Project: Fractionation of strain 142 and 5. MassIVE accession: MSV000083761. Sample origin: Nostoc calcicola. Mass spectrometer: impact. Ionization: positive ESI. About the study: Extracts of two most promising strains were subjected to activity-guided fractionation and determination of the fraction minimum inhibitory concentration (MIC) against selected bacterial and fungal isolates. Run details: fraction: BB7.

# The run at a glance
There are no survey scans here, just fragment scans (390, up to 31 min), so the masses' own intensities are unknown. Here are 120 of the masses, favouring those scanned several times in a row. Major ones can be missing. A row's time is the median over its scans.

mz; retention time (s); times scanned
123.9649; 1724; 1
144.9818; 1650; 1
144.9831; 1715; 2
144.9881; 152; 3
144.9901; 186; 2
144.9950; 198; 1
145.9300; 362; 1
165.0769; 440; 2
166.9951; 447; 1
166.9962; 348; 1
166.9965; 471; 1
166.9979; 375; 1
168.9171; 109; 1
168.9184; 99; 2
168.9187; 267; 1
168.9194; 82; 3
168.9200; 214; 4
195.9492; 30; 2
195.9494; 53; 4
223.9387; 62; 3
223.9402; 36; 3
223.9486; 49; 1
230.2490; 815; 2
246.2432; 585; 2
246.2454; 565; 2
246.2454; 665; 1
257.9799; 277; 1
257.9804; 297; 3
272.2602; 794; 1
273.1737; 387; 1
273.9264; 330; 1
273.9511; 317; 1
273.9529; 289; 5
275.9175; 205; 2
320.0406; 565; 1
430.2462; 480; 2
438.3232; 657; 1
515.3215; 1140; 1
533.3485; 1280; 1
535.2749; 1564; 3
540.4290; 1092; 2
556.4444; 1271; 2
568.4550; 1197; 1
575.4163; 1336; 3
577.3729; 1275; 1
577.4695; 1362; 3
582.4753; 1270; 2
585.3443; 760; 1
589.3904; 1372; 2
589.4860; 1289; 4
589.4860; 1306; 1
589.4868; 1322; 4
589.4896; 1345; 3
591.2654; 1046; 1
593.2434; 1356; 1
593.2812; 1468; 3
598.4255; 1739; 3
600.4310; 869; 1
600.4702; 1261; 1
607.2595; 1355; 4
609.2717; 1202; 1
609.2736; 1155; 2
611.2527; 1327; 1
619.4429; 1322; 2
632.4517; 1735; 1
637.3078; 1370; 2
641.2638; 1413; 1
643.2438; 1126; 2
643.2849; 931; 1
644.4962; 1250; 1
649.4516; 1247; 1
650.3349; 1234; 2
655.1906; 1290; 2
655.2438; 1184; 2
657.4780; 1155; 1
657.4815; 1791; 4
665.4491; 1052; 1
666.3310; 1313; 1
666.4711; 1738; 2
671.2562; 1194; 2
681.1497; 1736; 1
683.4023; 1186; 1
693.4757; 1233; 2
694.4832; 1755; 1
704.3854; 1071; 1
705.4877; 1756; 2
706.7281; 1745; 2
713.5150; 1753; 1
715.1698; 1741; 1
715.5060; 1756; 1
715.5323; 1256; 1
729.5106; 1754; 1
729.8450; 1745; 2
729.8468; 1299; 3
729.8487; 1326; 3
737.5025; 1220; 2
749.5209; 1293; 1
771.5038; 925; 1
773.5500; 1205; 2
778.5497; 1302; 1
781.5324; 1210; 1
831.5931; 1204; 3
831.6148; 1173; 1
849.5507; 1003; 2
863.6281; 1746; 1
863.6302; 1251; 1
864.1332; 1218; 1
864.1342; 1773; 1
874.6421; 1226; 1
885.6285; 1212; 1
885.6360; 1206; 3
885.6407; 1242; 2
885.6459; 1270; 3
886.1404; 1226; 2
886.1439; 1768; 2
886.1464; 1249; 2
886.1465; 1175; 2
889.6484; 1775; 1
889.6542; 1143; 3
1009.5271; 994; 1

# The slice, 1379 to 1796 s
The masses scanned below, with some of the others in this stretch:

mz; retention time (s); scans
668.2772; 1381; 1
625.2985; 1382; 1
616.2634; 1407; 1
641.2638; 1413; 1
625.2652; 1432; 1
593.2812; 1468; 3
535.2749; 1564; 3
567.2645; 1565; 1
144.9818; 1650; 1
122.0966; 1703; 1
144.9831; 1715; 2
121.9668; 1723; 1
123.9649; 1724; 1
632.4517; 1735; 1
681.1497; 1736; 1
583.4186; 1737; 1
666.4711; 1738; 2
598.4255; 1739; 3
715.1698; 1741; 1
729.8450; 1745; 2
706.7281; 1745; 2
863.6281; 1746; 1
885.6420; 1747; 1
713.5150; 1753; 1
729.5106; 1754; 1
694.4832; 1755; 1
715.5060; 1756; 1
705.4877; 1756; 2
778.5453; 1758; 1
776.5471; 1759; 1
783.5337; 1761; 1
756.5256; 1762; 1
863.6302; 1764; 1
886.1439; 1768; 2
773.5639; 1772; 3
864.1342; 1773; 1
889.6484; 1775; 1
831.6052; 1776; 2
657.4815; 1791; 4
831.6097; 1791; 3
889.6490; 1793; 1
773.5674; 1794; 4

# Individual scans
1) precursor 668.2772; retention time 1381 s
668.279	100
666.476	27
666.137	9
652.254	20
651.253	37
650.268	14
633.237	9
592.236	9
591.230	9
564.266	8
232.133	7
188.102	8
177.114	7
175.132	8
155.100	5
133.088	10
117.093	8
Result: Precursor loses NH3 to 651.253, H2O to 650.268, H2O + NH3 to 633.237.

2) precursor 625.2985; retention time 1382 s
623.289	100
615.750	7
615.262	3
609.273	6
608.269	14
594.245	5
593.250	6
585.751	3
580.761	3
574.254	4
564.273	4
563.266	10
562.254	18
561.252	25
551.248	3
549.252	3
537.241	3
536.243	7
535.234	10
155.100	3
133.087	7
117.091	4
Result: Precursor loses NH3 to 608.269. Candidate ion formulas, none certain: C30H45N2O12+, score 0.10.

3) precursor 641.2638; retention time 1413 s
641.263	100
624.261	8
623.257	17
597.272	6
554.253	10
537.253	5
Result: C34H41O12+; most likely C34H40O12 as [M+H]+. No structure assigned.
Possible structures for C34H40O12 [M+H]+ (probability): 0.41 CC=C(C)C(=O)OC1C2(C)CC3(O)C1(O)C1OC4(C)OC15C1=CC(=O)OC(c6ccoc6)C1(C)CCC5(O4)C3(C)C2CC(=O)OC; 0.59 not listed
Fragment ions: 641.263 precursor; 623.257 C34H39O11+ (loss of H2O); 597.272 C33H41O10+ (loss of CO2); 537.253 C31H37O8+

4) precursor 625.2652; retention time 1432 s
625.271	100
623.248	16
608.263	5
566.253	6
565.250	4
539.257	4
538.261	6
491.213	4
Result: Ion formula probably C32H42NaO11+.
Fragment ions: 625.271 precursor; 539.257 C27H39O11+ (loss of C5H3Na)

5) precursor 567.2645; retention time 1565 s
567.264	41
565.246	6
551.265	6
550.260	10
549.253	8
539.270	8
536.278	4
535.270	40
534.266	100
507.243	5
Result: Candidate ion formulas, none certain: C32H39O9+, score 0.65. Top candidate: [M+H]+ of C32H38O9. If C32H39O9+: peaks explained: 549.253 C32H37O8+, 539.270 C31H39O8+, 507.243 C30H35O7+.

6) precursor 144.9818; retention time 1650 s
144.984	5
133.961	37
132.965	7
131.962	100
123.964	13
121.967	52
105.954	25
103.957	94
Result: Reads as inorganic or metal-containing ion.

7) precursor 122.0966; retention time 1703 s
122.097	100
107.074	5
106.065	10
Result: Tentatively N,N-Dimethylaniline, CN(C)c1ccccc1 or a related isomer (C8H11N, [M+H]+).
Possible structures for C8H11N [M+H]+ (probability): 0.29 N,N-Dimethylaniline, CN(C)c1ccccc1; 0.05 2,4,6-Trimethylpyridine, Cc1cc(C)nc(C)c1; 0.66 not listed
Fragment ions: 122.097 precursor; 106.065 C7H8N+ (loss of CH4)

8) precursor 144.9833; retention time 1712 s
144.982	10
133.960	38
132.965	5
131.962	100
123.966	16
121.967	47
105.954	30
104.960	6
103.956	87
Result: Reads as inorganic or metal-containing ion.

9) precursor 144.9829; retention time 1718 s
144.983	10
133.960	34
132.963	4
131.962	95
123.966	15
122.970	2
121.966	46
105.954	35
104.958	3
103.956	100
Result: Reads as inorganic or metal-containing ion.

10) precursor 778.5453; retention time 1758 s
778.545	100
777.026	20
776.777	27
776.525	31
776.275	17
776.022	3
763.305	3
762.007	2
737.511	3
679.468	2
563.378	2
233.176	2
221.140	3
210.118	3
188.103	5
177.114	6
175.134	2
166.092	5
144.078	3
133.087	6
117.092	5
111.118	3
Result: By mass alone: 111.118 C8H15+.

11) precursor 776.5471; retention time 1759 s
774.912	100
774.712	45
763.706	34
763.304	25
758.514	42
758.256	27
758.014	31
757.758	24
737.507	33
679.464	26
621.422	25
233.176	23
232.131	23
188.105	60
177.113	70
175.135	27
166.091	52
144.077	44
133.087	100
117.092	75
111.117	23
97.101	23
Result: By mass alone: 111.117 C8H15+, 97.101 C7H13+.

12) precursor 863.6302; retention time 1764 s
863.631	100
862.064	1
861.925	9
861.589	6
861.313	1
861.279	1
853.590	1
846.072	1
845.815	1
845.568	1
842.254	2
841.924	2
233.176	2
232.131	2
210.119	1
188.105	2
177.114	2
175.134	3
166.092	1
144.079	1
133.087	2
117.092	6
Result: Unassigned.

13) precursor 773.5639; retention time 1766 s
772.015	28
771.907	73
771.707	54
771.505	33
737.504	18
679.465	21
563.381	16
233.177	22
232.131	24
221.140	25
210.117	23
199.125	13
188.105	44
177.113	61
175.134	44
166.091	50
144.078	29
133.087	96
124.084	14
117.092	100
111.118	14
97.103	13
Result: C39H81O14+; most likely C39H80O14 as [M+H]+. No structure assigned.
Fragment ions: 117.092 C6H13O2+; 111.118 C8H15+; 97.103 C7H13+

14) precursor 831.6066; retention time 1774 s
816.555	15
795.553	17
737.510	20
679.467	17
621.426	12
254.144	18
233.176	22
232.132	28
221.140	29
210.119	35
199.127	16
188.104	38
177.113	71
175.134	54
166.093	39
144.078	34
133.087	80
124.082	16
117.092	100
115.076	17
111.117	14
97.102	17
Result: C42H87O15+; most likely C42H86O15 as [M+H]+. No structure assigned. This scan alone may not settle the call.
Possible structures for C42H86O15 [M+H]+ (probability): 0.13 CC(O)COC(C)COC(C)COC(C)COC(C)COC(C)COC(C)COC(C)COC(C)COC(C)COC(C)COC(C)COC(C)COC(C)CO; 0.87 not listed
Fragment ions: 117.092 C6H13O2+; 115.076 C6H11O2+; 111.117 C8H15+; 97.102 C7H13+

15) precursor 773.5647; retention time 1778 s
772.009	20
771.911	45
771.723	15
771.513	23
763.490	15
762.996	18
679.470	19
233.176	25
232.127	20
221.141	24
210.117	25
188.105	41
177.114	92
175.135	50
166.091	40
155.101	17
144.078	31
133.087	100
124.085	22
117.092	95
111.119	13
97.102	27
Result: C39H81O14+; most likely C39H80O14 as [M+H]+. No structure assigned.
Fragment ions: 117.092 C6H13O2+; 111.119 C8H15+; 97.102 C7H13+

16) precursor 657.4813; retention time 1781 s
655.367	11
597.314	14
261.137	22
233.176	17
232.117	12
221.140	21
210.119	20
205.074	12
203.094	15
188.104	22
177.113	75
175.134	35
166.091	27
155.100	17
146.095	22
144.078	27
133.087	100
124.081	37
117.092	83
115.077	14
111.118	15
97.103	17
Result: By mass alone: 111.118 C8H15+, 97.103 C7H13+.

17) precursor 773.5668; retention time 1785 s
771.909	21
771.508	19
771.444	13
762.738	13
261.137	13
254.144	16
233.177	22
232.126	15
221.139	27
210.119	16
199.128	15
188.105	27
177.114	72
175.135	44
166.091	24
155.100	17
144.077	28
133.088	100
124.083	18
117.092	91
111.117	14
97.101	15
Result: C39H81O14+; most likely C39H80O14 as [M+H]+. No structure assigned.
Fragment ions: 261.137 C12H21O6+; 117.092 C6H13O2+; 111.117 C8H15+; 97.101 C7H13+

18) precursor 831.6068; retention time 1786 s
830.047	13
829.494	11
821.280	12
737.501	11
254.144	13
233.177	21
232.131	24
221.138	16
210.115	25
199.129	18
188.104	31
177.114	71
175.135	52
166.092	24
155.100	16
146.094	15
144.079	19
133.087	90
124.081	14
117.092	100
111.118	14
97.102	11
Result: C42H87O15+; most likely C42H86O15 as [M+H]+. No structure assigned. This scan alone may not settle the call.
Possible structures for C42H86O15 [M+H]+ (probability): 0.13 CC(O)COC(C)COC(C)COC(C)COC(C)COC(C)COC(C)COC(C)COC(C)COC(C)COC(C)COC(C)COC(C)COC(C)CO; 0.87 not listed
Fragment ions: 117.092 C6H13O2+; 111.118 C8H15+; 97.102 C7H13+

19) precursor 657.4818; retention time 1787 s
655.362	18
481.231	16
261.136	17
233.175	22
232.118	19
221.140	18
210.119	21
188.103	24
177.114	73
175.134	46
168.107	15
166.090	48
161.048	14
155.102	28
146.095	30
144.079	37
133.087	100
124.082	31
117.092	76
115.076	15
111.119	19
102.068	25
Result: Ion formula probably C33H69O12+. This spectrum alone may not be enough to confirm it.
Possible structures for C33H68O12 [M+H]+ (probability): 0.37 PPG (11), CC(O)COC(C)COC(C)COC(C)COC(C)COC(C)COC(C)COC(C)COC(C)COC(C)COC(C)CO; 0.63 not listed
Fragment ions: 261.136 C12H21O6+; 117.092 C6H13O2+; 115.076 C6H11O2+; 111.119 C8H15+

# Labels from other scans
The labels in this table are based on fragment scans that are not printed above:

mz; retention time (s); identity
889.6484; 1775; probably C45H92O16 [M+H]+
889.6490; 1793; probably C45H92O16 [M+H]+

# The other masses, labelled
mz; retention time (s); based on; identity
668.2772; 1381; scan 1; unknown
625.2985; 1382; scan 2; unknown
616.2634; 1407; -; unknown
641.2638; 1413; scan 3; probably C34H40O12 [M+H]+
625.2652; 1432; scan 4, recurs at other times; tentatively C32H42NaO11+ (perhaps background, or a peak's tail)
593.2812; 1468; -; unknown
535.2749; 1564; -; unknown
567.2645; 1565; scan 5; unknown
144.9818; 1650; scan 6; probably an inorganic or metal-containing ion
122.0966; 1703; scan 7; tentatively N,N-Dimethylaniline or an isomer, C8H11N [M+H]+, usually a lab contaminant
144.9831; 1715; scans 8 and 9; probably an inorganic or metal-containing ion
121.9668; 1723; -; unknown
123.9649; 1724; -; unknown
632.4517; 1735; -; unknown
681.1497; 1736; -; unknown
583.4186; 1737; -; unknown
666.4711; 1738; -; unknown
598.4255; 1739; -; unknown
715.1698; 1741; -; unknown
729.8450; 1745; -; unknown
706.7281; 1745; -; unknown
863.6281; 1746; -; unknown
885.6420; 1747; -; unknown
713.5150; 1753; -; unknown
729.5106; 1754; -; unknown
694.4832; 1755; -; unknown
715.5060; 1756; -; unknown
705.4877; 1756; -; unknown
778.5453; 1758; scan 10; unknown
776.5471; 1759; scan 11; unknown
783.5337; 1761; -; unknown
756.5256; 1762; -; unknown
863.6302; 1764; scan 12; unknown
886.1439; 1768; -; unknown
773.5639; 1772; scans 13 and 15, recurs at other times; probably C39H80O14 [M+H]+ (perhaps background, or a peak's tail)
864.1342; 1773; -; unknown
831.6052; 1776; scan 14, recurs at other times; probably C42H86O15 [M+H]+ (perhaps background, or a peak's tail)
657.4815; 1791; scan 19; tentatively C33H69O12+
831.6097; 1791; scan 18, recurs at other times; probably C42H86O15 [M+H]+ (perhaps background, or a peak's tail)
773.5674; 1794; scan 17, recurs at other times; probably C39H80O14 [M+H]+ (perhaps background, or a peak's tail)